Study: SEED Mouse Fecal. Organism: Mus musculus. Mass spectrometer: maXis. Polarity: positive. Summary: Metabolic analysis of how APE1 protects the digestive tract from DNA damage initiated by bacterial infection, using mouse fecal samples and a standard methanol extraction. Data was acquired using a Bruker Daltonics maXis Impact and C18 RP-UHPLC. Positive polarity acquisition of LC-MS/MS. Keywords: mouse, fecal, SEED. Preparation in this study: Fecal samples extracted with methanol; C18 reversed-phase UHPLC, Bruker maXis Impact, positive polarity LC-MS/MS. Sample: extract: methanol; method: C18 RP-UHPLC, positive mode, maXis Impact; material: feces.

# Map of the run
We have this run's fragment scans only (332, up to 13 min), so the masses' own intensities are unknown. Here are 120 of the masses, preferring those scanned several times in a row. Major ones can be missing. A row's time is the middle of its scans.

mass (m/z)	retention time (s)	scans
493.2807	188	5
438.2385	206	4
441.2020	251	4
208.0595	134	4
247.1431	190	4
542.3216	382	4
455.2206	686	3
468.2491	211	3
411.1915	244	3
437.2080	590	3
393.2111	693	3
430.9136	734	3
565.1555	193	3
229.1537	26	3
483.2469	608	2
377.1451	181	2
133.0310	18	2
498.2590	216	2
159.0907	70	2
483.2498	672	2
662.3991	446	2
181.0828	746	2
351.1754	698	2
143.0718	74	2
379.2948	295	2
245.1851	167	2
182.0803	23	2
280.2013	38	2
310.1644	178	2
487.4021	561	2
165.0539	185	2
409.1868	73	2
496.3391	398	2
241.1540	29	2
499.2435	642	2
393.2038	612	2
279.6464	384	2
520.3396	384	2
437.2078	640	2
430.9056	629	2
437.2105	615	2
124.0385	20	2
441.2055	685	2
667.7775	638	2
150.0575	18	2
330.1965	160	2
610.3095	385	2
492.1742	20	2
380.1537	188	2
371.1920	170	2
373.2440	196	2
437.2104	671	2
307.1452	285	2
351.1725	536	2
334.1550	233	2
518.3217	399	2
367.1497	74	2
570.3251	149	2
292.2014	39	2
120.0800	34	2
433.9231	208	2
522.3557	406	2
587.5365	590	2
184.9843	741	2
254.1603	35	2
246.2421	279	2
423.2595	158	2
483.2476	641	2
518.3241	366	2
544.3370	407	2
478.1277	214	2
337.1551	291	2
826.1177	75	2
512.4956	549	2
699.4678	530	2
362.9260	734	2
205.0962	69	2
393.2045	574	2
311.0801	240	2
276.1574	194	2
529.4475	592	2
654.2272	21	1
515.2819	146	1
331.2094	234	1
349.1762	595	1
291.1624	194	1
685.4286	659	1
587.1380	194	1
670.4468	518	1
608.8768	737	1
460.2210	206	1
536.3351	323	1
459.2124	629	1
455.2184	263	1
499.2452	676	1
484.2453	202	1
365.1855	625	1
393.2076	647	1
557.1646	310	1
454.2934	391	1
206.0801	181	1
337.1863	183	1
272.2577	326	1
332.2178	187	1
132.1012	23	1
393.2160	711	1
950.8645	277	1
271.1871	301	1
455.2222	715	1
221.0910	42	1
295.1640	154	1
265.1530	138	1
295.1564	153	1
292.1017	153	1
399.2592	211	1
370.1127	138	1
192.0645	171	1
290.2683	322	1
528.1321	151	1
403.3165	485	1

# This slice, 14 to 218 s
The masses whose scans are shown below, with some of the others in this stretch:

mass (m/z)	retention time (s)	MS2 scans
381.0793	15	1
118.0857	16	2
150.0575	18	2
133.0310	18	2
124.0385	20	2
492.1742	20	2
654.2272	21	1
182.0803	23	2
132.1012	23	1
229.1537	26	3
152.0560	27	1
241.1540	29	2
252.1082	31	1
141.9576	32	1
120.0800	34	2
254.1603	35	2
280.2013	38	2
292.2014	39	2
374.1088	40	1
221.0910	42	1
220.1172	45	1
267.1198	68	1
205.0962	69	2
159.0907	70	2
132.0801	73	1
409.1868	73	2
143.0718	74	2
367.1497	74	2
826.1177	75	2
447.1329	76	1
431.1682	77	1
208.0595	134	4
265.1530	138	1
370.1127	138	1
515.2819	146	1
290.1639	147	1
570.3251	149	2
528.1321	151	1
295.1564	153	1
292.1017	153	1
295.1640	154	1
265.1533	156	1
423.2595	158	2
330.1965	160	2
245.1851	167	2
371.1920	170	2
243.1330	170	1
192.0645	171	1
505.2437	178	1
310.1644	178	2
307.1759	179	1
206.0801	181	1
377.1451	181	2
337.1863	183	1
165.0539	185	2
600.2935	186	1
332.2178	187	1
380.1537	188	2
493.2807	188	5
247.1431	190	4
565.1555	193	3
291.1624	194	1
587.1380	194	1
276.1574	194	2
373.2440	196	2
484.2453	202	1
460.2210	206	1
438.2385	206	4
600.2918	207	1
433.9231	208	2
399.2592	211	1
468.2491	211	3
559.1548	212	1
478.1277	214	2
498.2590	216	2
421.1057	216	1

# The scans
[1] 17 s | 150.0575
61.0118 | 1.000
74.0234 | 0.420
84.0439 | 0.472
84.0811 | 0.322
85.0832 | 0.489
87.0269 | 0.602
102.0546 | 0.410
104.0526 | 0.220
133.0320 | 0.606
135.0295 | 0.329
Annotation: [M+H]+ of C5H11NO2S: Methionine, CSCCC(N)C(=O)O. Class: Carboxylic acids and derivatives.
Annotated peaks:
133.0320 C5H9O2S+ (loss of NH3)
104.0526 C4H10NS+ (loss of CH2O2)
102.0546 C4H8NO2+ (loss of CH4S)
87.0269 C4H7S+ (loss of CH5NO2)
84.0811 C5H10N+ (loss of H2O2S)
84.0439 C4H6NO+
74.0234 C2H4NO2+ (loss of C3H8S)
61.0118 C2H5S+ (loss of C3H7NO2)
Possible structures for C5H11NO2S [M+H]+ (probability):
Methionine, CSCCC(N)C(=O)O: 93%
other: 7%

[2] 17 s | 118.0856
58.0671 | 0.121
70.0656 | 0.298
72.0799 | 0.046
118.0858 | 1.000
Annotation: Composition C5H12NO2+; not identified further.
Annotated peaks:
118.0858 precursor
72.0799 C4H10N+ (loss of CH2O2)
70.0656 C4H8N+ (loss of CH4O2)

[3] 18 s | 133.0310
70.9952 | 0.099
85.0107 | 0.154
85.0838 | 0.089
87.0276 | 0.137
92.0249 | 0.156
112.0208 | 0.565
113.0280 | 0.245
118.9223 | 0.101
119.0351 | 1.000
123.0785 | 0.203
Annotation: Elutes with scan 1, and together they fit one molecule, C5H11NO2S, as [M+H]+ there and [M+H-NH3]+ here. The ion is then C5H9O2S+.

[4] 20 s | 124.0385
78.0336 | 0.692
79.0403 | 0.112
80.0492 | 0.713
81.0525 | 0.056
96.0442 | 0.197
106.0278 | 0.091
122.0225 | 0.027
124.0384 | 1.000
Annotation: nicotinic acid, C6H5NO2, [M+H]+, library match (level 2). SMILES c1ccncc1C(=O)O.
Annotated peaks:
124.0384 precursor
106.0278 C6H4NO+ (loss of H2O)
96.0442 C5H6NO+ (loss of CO)
80.0492 C5H6N+ (loss of CO2)
78.0336 C5H4N+ (loss of CH2O2)

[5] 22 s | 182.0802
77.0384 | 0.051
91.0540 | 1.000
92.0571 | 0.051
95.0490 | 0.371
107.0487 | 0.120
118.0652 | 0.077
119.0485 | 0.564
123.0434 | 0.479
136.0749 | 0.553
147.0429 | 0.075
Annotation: Neutral formula C9H11NO3 ([M+H]+); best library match Tyrosine, SMILES NC(Cc1ccc(O)cc1)C(=O)O.
Annotated peaks:
147.0429 C9H7O2+ (loss of H2O + NH3)
136.0749 C8H10NO+ tyrosine immonium
123.0434 C7H7O2+ (loss of C2H5NO)
119.0485 C8H7O+ (loss of CH5NO2)
118.0652 C8H8N+ (loss of CH2O2 + H2O)
107.0487 C7H7O+ hydroxybenzyl
95.0490 C6H7O+ (loss of C3H5NO2)
91.0540 C7H7+ benzyl/tropylium
77.0384 C6H5+ phenyl

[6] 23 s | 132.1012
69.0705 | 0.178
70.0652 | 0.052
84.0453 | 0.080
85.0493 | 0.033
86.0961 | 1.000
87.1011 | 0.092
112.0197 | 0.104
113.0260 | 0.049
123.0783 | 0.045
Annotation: Tentatively Leucine, CC(C)CC(N)C(=O)O or a related isomer (C6H13NO2, [M+H]+). Class: Carboxylic acids and derivatives.
Annotated peaks:
86.0961 C5H12N+ (loss of CH2O2)
84.0453 C4H6NO+
70.0652 C4H8N+ (loss of C2H6O2)
69.0705 C5H9+ (loss of CH5NO2)

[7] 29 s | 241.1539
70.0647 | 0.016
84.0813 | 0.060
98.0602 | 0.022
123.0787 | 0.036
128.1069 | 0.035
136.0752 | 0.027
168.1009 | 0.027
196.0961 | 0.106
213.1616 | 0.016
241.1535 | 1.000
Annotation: Composition C12H21N2O3+; not identified further.
Annotated peaks:
241.1535 precursor
196.0961 C10H14NO3+ (loss of C2H7N)
168.1009 C9H14NO2+ (loss of C3H7NO)
136.0752 C8H10NO+
128.1069 C7H14NO+
123.0787 C8H11O+
98.0602 C5H8NO+
84.0813 C5H10N+
70.0647 C4H8N+

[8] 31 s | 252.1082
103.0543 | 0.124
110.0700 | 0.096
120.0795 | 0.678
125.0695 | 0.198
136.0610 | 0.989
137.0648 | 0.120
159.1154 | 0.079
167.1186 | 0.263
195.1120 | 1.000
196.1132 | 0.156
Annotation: Tentatively Deoxyadenosine, Nc1ncnc2c1ncn2C1CC(O)C(CO)O1 or a related isomer (C10H13N5O3, [M+H]+).
Annotated peaks:
136.0610 C5H6N5+
125.0695 C6H9N2O+
120.0795 C8H10N+
110.0700 C5H8N3+
Possible structures for C10H13N5O3 [M+H]+ (probability):
Deoxyadenosine, Nc1ncnc2c1ncn2C1CC(O)C(CO)O1: 39%
5'-deoxyadenosine, CC1OC(n2cnc3c(N)ncnc32)C(O)C1O: 6%
cordycepin, Nc1ncnc2c1ncn2C1OC(CO)CC1O: 5%
other: 50%

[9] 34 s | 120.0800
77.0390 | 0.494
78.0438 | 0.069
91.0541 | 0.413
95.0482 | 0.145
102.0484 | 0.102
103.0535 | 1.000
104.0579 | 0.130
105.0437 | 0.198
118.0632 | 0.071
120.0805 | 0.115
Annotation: Composition C8H10N+; not identified further.
Annotated peaks:
120.0805 precursor
103.0535 C8H7+ (loss of NH3)
91.0541 C7H7+ (loss of CH3N)
77.0390 C6H5+ (loss of C2H5N)

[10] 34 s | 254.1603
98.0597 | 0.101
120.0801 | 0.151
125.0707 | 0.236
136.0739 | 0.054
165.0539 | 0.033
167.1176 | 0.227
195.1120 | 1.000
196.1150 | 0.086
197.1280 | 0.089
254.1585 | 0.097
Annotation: Tentatively Verpacamide A, NC(N)=NCCCC1NC(=O)C2CCCN2C1=O or a related isomer (C11H19N5O2, [M+H]+). Class: Carboxylic acids and derivatives.
Annotated peaks:
254.1585 precursor
197.1280 C10H17N2O2+ (loss of CH3N3)
195.1120 C10H15N2O2+ (loss of CH5N3)
167.1176 C9H15N2O+ (loss of C2H5N3O)
136.0739 C8H10NO+
125.0707 C6H9N2O+
120.0801 C8H10N+
98.0597 C5H8NO+

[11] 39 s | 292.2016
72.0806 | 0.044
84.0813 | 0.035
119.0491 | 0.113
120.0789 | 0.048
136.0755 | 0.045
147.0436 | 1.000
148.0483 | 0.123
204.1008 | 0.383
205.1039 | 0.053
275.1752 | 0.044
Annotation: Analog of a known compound (NCCCCNCCCNC(=O)C=Cc1ccccc1); mass difference +15.9949, +O. Formula C16H25N3O2, [M+H]+. Treat the relationship as a lead only.
Annotated peaks:
275.1752 C16H23N2O2+ (loss of NH3)
204.1008 C12H14NO2+ (loss of C4H12N2)
147.0436 C9H7O2+
119.0491 C8H7O+
72.0806 C4H10N+

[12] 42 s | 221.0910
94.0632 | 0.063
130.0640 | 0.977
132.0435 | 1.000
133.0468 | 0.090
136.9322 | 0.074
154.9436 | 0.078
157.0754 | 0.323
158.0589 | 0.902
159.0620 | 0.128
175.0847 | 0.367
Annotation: Tentatively Oxindolylalanine, NC(CC1C(=O)Nc2ccccc21)C(=O)O (C11H12N2O3, [M+H]+).
Annotated peaks:
175.0847 C10H11N2O+ (loss of CH2O2)
158.0589 C10H8NO+ (loss of CH5NO2)
157.0754 C10H9N2+ (loss of CH2O2 + H2O)
132.0435 C8H6NO+ (loss of C3H7NO2)
130.0640 C9H8N+ (loss of C2H5NO3)
94.0632 C6H8N+
Possible structures for C11H12N2O3 [M+H]+ (probability):
Oxindolylalanine, NC(CC1C(=O)Nc2ccccc21)C(=O)O: 56%
O=C(O)C1CC2c3ccccc3NOC2N1: 6%
O=C(O)C1CC2(O)c3ccccc3NC2N1: 5%
other: 33%

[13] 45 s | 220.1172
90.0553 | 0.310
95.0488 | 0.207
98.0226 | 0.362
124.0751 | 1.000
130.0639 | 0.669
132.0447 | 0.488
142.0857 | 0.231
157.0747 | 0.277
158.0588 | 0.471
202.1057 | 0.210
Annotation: Likely pantothenic acid, CC(C)(CO)C(O)C(=O)NCCC(=O)O (C9H17NO5, [M+H]+). Class: Organooxygen compounds.
Annotated peaks:
202.1057 C9H16NO4+ (loss of H2O)
142.0857 C7H12NO2+ (loss of C2H6O3)
132.0447 C8H6NO+
130.0639 C9H8N+
124.0751 C7H10NO+
98.0226 C4H4NO2+
95.0488 C6H7O+
90.0553 C3H8NO2+
Possible structures for C9H17NO5 [M+H]+ (probability):
pantothenic acid, CC(C)(CO)C(O)C(=O)NCCC(=O)O: 81%
3-[(3,5-dihydroxy-3-methylpentanoyl)amino]propanoic acid, CC(O)(CCO)CC(=O)NCCC(=O)O: 3%
other: 16%

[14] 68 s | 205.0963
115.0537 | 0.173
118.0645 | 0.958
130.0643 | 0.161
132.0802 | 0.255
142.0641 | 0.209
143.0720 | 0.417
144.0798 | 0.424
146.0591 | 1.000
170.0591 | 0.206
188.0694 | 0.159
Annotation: Putatively Tryptophan (C11H12N2O2, [M+H]+): NC(Cc1c[nH]c2ccccc12)C(=O)O. (Indoles and derivatives).
Annotated peaks:
188.0694 C11H10NO2+ (loss of NH3)
170.0591 C11H8NO+ (loss of H2O + NH3)
146.0591 C9H8NO+ (loss of C2H5NO)
144.0798 C10H10N+ (loss of CH3NO2)
142.0641 C10H8N+ (loss of CH5NO2)
132.0802 C9H10N+ (loss of C2H3NO2)
130.0643 C9H8N+ indolylmethyl (quinolinium)
118.0645 C8H8N+ (loss of C3H5NO2)
115.0537 C9H7+ (loss of C2H6N2O2)

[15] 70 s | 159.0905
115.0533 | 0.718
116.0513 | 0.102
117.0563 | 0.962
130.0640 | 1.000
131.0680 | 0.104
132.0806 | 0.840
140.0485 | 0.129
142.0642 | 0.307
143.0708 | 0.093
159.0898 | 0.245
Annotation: C10H11N2+; most likely C10H10N2 as [M+H]+. No structure assigned. Class: Indoles and derivatives.
Annotated peaks:
159.0898 precursor
142.0642 C10H8N+ (loss of NH3)
132.0806 C9H10N+ (loss of HCN)
130.0640 C9H8N+ (loss of CH3N)
115.0533 C9H7+ (loss of CH4N2)
Possible structures for C10H10N2 [M+H]+ (probability):
1,2,3,4-tetrahydropyrrolo[2,3-b]indole, c1ccc2c3c([nH]c2c1)NCC3: 39%
3-(aziridin-2-yl)-1H-indole, c1ccc2c(C3CN3)c[nH]c2c1: 10%
2-(1H-indol-3-yl)ethanimine, N=CCc1c[nH]c2ccccc12: 6%
other: 45%

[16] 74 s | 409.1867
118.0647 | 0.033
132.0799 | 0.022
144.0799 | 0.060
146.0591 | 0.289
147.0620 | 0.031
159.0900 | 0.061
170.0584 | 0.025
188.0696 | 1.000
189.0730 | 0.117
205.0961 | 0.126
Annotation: Appears at about the same time as scan 14, and the two masses fit one molecule, C11H12N2O2, as [M+H]+ there and [2M+H]+ here. So this ion is probably C22H25N4O4+.
Annotated peaks:
205.0961 C11H13N2O2+
188.0696 C11H10NO2+
159.0900 C10H11N2+
146.0591 C9H8NO+
144.0799 C10H10N+

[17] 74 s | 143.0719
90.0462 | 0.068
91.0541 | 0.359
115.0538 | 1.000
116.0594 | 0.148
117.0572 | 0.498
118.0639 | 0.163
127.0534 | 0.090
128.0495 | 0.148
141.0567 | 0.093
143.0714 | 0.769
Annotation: By mass alone: 128.0495 C9H6N+, 91.0541 C7H7+. Possible markers: 91.0541 (benzyl or tropylium). No confident formula. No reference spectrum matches.

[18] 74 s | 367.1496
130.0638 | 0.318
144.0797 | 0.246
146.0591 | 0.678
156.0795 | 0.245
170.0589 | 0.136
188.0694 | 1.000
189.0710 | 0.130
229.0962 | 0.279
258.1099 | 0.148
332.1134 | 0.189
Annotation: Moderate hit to 1-beta-D-Glucopyranosyl-L-tryptophan, NC(Cc1cn(C2OC(CO)C(O)C(O)C2O)c2ccccc12)C(=O)O; C17H22N2O7 as [M+H]+. The formula is firmer than the structure.
Annotated peaks:
332.1134 C17H18NO6+ (loss of H2O + NH3)
258.1099 C15H16NO3+
229.0962 C13H13N2O2+
188.0694 C11H10NO2+
170.0589 C11H8NO+
156.0795 C11H10N+
146.0591 C9H8NO+
144.0797 C10H10N+
130.0638 C9H8N+

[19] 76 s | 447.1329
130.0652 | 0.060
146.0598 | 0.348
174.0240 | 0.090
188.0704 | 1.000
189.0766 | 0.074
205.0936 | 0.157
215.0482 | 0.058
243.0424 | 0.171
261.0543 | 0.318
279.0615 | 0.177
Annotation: Candidate ion formulas, none certain: C20H23N4O6S+, score 0.27. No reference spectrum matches.

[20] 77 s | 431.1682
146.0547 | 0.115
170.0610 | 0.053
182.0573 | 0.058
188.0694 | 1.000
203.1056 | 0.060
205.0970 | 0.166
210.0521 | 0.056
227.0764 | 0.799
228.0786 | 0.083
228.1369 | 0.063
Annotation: Ion formula probably C22H24N4NaO4+.
Annotated peaks:
203.1056 C13H15O2+
188.0694 C11H10NO2+
170.0610 C11H8NO+
146.0547 C4H8N3O3+

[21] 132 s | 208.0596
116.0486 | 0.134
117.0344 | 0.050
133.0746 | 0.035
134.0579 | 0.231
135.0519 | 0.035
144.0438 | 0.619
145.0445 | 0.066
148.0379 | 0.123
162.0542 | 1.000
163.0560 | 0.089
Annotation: C10H10NO4+; most likely C10H9NO4 as [M+H]+. No structure assigned.
Annotated peaks:
162.0542 C9H8NO2+ (loss of CH2O2)
148.0379 C8H6NO2+ (loss of C2H4O2)
144.0438 C9H6NO+ (loss of CH2O2 + H2O)
134.0579 C8H8NO+ (loss of C2H2O3)
117.0344 C8H5O+ (loss of C2H5NO3)
116.0486 C8H6N+ (loss of C2H4O4)
Possible structures for C10H9NO4 [M+H]+ (probability):
2-(7-hydroxy-2-oxo-1,3-dihydroindol-3-yl)acetic acid, O=C(O)CC1C(=O)Nc2c(O)cccc21: 14%
2-(6-hydroxy-2-oxo-1,3-dihydroindol-3-yl)acetic acid, O=C(O)CC1C(=O)Nc2cc(O)ccc21: 5%
2-(5-hydroxy-2-oxo-1,3-dihydroindol-3-yl)acetic acid, O=C(O)CC1C(=O)Nc2ccc(O)cc21 (in silico): 3%
other: 78%

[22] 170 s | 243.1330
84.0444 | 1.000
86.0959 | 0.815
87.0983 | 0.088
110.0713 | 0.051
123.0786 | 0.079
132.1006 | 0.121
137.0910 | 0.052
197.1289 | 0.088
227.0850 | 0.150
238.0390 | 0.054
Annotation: Candidate ion formulas, none certain: C11H19N2O4+, score 0.88. Top candidate: [M+H]+ of C11H18N2O4. Under C11H19N2O4+: assigned product ions: 197.1289 C10H17N2O2+, 137.0910 C4H13N2O3+, 132.1006 C6H14NO2+, 123.0786 C8H11O+, 86.0959 C5H12N+, 84.0444 C4H6NO+. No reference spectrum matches. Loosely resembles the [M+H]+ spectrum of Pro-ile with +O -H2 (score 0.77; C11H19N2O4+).

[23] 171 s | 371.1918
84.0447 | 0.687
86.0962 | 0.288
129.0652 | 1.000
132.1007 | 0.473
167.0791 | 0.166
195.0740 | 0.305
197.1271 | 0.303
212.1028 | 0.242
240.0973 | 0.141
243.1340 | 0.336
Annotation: C16H27N4O6+; most likely C16H26N4O6 as [M+H]+. No structure assigned.
Annotated peaks:
243.1340 C11H19N2O4+
240.0973 C10H14N3O4+
212.1028 C9H14N3O3+
197.1271 C10H17N2O2+
195.0740 C9H11N2O3+
167.0791 C8H11N2O2+
132.1007 C6H14NO2+
129.0652 C5H9N2O2+
86.0962 C5H12N+
84.0447 C4H6NO+
Possible structures for C16H26N4O6 [M+H]+ (probability):
CC(C)CC(NC(=O)C(CCC(N)=O)NC(=O)C1CCC(=O)N1)C(=O)O (in silico): 9%
CCC(C)C(NC(=O)C(CCC(N)=O)NC(=O)C1CCC(=O)N1)C(=O)O (in silico): 3%
other: 88%

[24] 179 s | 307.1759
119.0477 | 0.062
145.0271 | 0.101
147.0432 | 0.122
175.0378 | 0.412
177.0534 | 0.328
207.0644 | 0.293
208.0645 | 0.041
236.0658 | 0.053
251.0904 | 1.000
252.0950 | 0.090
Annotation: Ion formula probably C15H23N4O3+. The call may need more than this one scan.
Annotated peaks:
177.0534 C10H9O3+
175.0378 C10H7O3+
147.0432 C9H7O2+
145.0271 C9H5O2+
119.0477 C8H7O+

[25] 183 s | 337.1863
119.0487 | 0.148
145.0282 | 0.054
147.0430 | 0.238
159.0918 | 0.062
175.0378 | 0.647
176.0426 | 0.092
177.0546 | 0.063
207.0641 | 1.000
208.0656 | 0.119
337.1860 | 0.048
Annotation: Tentatively Sinapoylagmatine, COc1cc(C=CC(=O)NCCCCN=C(N)N)cc(OC)c1O (C16H24N4O4, [M+H]+). Class: Cinnamic acids and derivatives.
Annotated peaks:
337.1860 precursor
207.0641 C11H11O4+
177.0546 C10H9O3+
175.0378 C10H7O3+
159.0918 C10H11N2+
147.0430 C9H7O2+
145.0282 C9H5O2+
119.0487 C8H7O+
Possible structures for C16H24N4O4 [M+H]+ (probability):
Sinapoylagmatine, COc1cc(C=CC(=O)NCCCCN=C(N)N)cc(OC)c1O: 65%
other: 35%

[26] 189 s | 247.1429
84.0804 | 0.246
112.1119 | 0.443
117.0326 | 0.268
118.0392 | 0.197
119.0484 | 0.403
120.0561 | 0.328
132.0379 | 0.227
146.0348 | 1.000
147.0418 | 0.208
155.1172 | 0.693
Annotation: Candidate ion formulas, none certain: C14H19N2O2+, score 0.70. Under C14H19N2O2+: assigned product ions: 155.1172 C8H15N2O+, 147.0418 C9H7O2+, 119.0484 C8H7O+, 117.0326 C8H5O+, 112.1119 C7H14N+, 84.0804 C5H10N+. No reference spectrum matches.

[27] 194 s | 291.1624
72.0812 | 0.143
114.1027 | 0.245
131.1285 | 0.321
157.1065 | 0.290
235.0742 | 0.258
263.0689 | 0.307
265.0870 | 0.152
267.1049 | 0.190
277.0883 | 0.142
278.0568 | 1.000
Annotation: By mass alone: 131.1285 C5H15N4+, 72.0812 C4H10N+. No confident formula. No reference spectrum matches.

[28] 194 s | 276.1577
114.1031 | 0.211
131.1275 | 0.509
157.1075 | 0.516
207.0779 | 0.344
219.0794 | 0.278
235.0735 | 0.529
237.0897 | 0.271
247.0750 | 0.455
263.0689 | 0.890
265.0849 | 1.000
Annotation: Losses from the precursor: C6H10O5 to 114.1031. By mass alone: 131.1275 C5H15N4+. No confident formula. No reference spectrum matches.

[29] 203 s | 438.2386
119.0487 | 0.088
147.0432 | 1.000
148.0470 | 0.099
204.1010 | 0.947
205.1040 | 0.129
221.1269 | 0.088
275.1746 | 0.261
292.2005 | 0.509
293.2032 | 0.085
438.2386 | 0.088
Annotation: Level 2: Dicoumaroyl Spermidine | C25H31N3O4 | [M+H]+ | O=C(C=Cc1ccc(O)cc1)NCCCCNCCCNC(=O)C=Cc1ccc(O)cc1. (Benzenoids > Benzene and substituted derivatives).
Annotated peaks:
438.2386 precursor
292.2005 C16H26N3O2+
275.1746 C16H23N2O2+
221.1269 C12H17N2O2+
204.1010 C12H14NO2+
147.0432 C9H7O2+ coumaroyl acylium
119.0487 C8H7O+

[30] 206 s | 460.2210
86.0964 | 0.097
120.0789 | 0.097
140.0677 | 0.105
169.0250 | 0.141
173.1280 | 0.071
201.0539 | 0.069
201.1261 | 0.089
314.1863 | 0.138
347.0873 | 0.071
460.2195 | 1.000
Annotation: Elutes with scan 29, and the two masses fit one molecule, C25H31N3O4, as [M+H]+ there and [M+Na]+ here. Likely Dicoumaroyl Spermidine, O=C(C=Cc1ccc(O)cc1)NCCCCNCCCNC(=O)C=Cc1ccc(O)cc1 (C25H31N3O4, [M+Na]+). This ion alone may not settle the call.
Annotated peaks:
460.2195 precursor
201.0539 C12H9O3+
140.0677 C5H11NNaO2+
86.0964 C5H12N+

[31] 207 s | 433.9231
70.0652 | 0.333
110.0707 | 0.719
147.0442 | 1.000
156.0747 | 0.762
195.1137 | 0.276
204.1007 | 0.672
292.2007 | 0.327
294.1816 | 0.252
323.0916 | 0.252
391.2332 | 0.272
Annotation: By mass alone: 70.0652 C4H8N+. Possible markers: 70.0652 (proline immonium). No confident formula. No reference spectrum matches.

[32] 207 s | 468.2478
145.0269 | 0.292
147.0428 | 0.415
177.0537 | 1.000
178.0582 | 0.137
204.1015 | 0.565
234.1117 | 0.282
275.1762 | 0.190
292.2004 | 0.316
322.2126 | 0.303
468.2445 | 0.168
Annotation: Tentatively COc1cc(C=CC(=O)NCCCCN(CCCN)C(=O)C=Cc2ccc(O)cc2)ccc1O or a related isomer (C26H33N3O5, [M+H]+). Class: Cinnamic acids and derivatives.
Annotated peaks:
468.2445 precursor
292.2004 C16H26N3O2+
234.1117 C13H16NO3+
204.1015 C12H14NO2+
177.0537 C10H9O3+
147.0428 C9H7O2+
145.0269 C9H5O2+
Possible structures for C26H33N3O5 [M+H]+ (probability):
COc1cc(C=CC(=O)NCCCCN(CCCN)C(=O)C=Cc2ccc(O)cc2)ccc1O: 12%
COc1cc(C=CC(=O)NCCCCNCCCNC(=O)C=Cc2ccc(O)cc2)ccc1O: 11%
COc1cc(C=CC(=O)N(CCCCN)CCCNC(=O)C=Cc2ccc(O)cc2)ccc1O: 10%
COc1cc(C=CC(=O)NCCCNCCCCNC(=O)C=Cc2ccc(O)cc2)ccc1O: 5%
other: 62%

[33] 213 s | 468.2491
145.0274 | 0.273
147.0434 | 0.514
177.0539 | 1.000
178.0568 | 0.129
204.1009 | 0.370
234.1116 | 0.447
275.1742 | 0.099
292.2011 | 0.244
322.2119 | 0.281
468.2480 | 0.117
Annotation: Tentatively COc1cc(C=CC(=O)NCCCCN(CCCN)C(=O)C=Cc2ccc(O)cc2)ccc1O or a related isomer (C26H33N3O5, [M+H]+). Class: Cinnamic acids and derivatives.
Annotated peaks:
468.2480 precursor
292.2011 C16H26N3O2+
275.1742 C16H23N2O2+
234.1116 C13H16NO3+
204.1009 C12H14NO2+
177.0539 C10H9O3+
147.0434 C9H7O2+
145.0274 C9H5O2+
Possible structures for C26H33N3O5 [M+H]+ (probability):
COc1cc(C=CC(=O)NCCCCN(CCCN)C(=O)C=Cc2ccc(O)cc2)ccc1O: 12%
COc1cc(C=CC(=O)NCCCCNCCCNC(=O)C=Cc2ccc(O)cc2)ccc1O: 11%
COc1cc(C=CC(=O)N(CCCCN)CCCNC(=O)C=Cc2ccc(O)cc2)ccc1O: 10%
COc1cc(C=CC(=O)NCCCNCCCCNC(=O)C=Cc2ccc(O)cc2)ccc1O: 5%
other: 62%

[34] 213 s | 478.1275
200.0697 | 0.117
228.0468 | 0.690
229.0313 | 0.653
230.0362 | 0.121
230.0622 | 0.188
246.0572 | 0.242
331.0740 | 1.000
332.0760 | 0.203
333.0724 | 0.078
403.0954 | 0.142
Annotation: Tentatively CC1=C(SCC(NC(=O)CCC(N)C(=O)O)C(=O)NCC(=O)O)C(=O)c2ccccc2C1=O or a related isomer (C21H23N3O8S, [M+H]+). Class: Carboxylic acids and derivatives.
Annotated peaks:
403.0954 C19H19N2O6S+ (loss of C2H5NO2)
331.0740 C16H15N2O4S+
Possible structures for C21H23N3O8S [M+H]+ (probability):
CC1=C(SCC(NC(=O)CCC(N)C(=O)O)C(=O)NCC(=O)O)C(=O)c2ccccc2C1=O: 41%
CC1=C(SCC(NC(=O)C(N)CCC(=O)O)C(=O)NCC(=O)O)C(=O)c2ccccc2C1=O: 14%
NC(CCC(=O)NC(CSCC1=CC(=O)c2ccccc2C1=O)C(=O)NCC(=O)O)C(=O)O (in silico): 3%
other: 42%

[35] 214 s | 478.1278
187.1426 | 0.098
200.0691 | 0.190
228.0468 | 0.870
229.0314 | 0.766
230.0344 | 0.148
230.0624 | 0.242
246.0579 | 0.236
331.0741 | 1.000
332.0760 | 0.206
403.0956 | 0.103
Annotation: Tentatively CC1=C(SCC(NC(=O)CCC(N)C(=O)O)C(=O)NCC(=O)O)C(=O)c2ccccc2C1=O or a related isomer (C21H23N3O8S, [M+H]+). Class: Carboxylic acids and derivatives.
Annotated peaks:
403.0956 C19H19N2O6S+ (loss of C2H5NO2)
331.0741 C16H15N2O4S+
Possible structures for C21H23N3O8S [M+H]+ (probability):
CC1=C(SCC(NC(=O)CCC(N)C(=O)O)C(=O)NCC(=O)O)C(=O)c2ccccc2C1=O: 41%
CC1=C(SCC(NC(=O)C(N)CCC(=O)O)C(=O)NCC(=O)O)C(=O)c2ccccc2C1=O: 14%
NC(CCC(=O)NC(CSCC1=CC(=O)c2ccccc2C1=O)C(=O)NCC(=O)O)C(=O)O (in silico): 3%
other: 42%

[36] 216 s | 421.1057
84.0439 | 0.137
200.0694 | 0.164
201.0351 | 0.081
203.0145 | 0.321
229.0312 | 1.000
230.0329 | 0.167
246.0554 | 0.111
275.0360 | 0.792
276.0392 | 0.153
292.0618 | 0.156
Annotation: C19H21N2O7S+; most likely C19H20N2O7S as [M+H]+. No structure assigned. Class: Carboxylic acids and derivatives.
Annotated peaks:
292.0618 C14H14NO4S+
275.0360 C14H11O4S+
203.0145 C11H7O2S+
201.0351 C12H9OS+
200.0694 C12H10NO2+
84.0439 C4H6NO+
Possible structures for C19H20N2O7S [M+H]+ (probability):
CC1=C(SCC(NC(=O)CCC(N)C(=O)O)C(=O)O)C(=O)c2ccccc2C1=O (in silico): 15%
NC(CCC(=O)SCC(N=Cc1cc(O)c2ccccc2c1O)C(=O)O)C(=O)O (in silico): 3%
NC(CCC(=O)NC(CSCC1=CC(=O)c2ccccc2C1=O)C(=O)O)C(=O)O (in silico): 3%
other: 79%

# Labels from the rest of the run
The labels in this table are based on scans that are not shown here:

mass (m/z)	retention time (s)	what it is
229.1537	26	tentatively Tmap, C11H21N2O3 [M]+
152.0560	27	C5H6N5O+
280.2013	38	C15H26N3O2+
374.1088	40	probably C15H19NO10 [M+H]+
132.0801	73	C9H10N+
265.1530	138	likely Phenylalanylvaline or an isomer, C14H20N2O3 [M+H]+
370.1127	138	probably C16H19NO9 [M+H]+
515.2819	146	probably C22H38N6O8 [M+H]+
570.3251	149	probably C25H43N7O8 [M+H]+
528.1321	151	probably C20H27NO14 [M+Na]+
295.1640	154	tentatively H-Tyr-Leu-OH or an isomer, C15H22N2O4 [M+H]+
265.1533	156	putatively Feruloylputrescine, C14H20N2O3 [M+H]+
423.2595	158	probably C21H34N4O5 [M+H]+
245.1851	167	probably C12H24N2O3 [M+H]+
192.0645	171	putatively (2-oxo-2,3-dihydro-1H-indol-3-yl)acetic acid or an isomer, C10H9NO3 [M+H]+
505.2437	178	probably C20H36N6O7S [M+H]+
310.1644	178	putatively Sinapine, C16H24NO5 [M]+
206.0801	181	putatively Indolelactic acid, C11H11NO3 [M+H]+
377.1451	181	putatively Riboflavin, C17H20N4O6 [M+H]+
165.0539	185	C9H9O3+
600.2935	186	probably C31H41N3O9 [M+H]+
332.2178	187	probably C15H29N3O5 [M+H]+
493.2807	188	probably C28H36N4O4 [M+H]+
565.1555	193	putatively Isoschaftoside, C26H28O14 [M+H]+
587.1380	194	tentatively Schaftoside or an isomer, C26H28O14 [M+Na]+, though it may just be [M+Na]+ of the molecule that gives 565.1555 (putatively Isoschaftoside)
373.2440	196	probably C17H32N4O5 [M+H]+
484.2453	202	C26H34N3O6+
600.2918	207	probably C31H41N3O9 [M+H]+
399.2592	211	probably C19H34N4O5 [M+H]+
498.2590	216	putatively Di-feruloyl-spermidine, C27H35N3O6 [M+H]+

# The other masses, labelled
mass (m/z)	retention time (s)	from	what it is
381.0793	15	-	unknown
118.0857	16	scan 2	C5H12NO2+
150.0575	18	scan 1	Methionine, C5H11NO2S [M+H]+
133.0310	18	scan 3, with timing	probably [M+H-NH3]+ of the molecule that gives 150.0575 (Methionine)
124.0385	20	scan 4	putatively nicotinic acid, C6H5NO2 [M+H]+
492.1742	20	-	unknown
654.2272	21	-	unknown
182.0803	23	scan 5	putatively Tyrosine, C9H11NO3 [M+H]+
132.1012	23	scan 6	tentatively Leucine or an isomer, C6H13NO2 [M+H]+
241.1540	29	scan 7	C12H21N2O3+
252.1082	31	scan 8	tentatively Deoxyadenosine or an isomer, C10H13N5O3 [M+H]+
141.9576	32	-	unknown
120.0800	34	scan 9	C8H10N+
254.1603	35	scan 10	tentatively Verpacamide A or an isomer, C11H19N5O2 [M+H]+
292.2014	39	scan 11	probably C16H25N3O2 [M+H]+
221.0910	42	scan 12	tentatively Oxindolylalanine, C11H12N2O3 [M+H]+
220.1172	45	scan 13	likely pantothenic acid, C9H17NO5 [M+H]+
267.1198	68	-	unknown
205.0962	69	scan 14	putatively Tryptophan, C11H12N2O2 [M+H]+
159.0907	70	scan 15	probably C10H10N2 [M+H]+
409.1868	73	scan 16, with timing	probably [2M+H]+ of the molecule that gives 205.0962 (putatively Tryptophan)
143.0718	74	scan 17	unknown
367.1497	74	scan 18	tentatively 1-beta-D-Glucopyranosyl-L-tryptophan or an isomer, C17H22N2O7 [M+H]+
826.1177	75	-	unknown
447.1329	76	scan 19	unknown
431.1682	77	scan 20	tentatively C22H24N4NaO4+
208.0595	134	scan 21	probably C10H9NO4 [M+H]+
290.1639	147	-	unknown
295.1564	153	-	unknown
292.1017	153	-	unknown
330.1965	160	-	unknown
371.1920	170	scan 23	probably C16H26N4O6 [M+H]+
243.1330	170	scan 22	unknown
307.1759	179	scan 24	tentatively C15H23N4O3+
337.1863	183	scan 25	tentatively Sinapoylagmatine, C16H24N4O4 [M+H]+
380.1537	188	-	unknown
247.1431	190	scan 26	unknown
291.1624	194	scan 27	unknown
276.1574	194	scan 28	unknown
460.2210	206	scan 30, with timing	probably [M+Na]+ of the molecule that gives 438.2385 (putatively Dicoumaroyl Spermidine)
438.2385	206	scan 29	putatively Dicoumaroyl Spermidine, C25H31N3O4 [M+H]+
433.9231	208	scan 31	unknown
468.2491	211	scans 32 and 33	tentatively COc1cc(C=CC(=O)NCCCCN(CCCN)C(=O)C=Cc2ccc(O)cc2)ccc1O or an isomer, C26H33N3O5 [M+H]+
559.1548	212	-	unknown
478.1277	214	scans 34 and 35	tentatively CC1=C(SCC(NC(=O)CCC(N)C(=O)O)C(=O)NCC(=O)O)C(=O)c2ccccc2C1=O or an isomer, C21H23N3O8S [M+H]+
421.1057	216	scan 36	probably C19H20N2O7S [M+H]+

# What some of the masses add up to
- At 18 s, 2 masses probably come from one molecule, Methionine (C5H11NO2S): 150.0575 [M+H]+ and 133.0310 [M+H-NH3]+.
- At 69 s, 2 masses probably come from one molecule, putatively Tryptophan (C11H12N2O2): 205.0962 [M+H]+ and 409.1868 [2M+H]+.
- At 206 s, 2 masses probably come from one molecule, putatively Dicoumaroyl Spermidine (C25H31N3O4): 438.2385 [M+H]+ and 460.2210 [M+Na]+.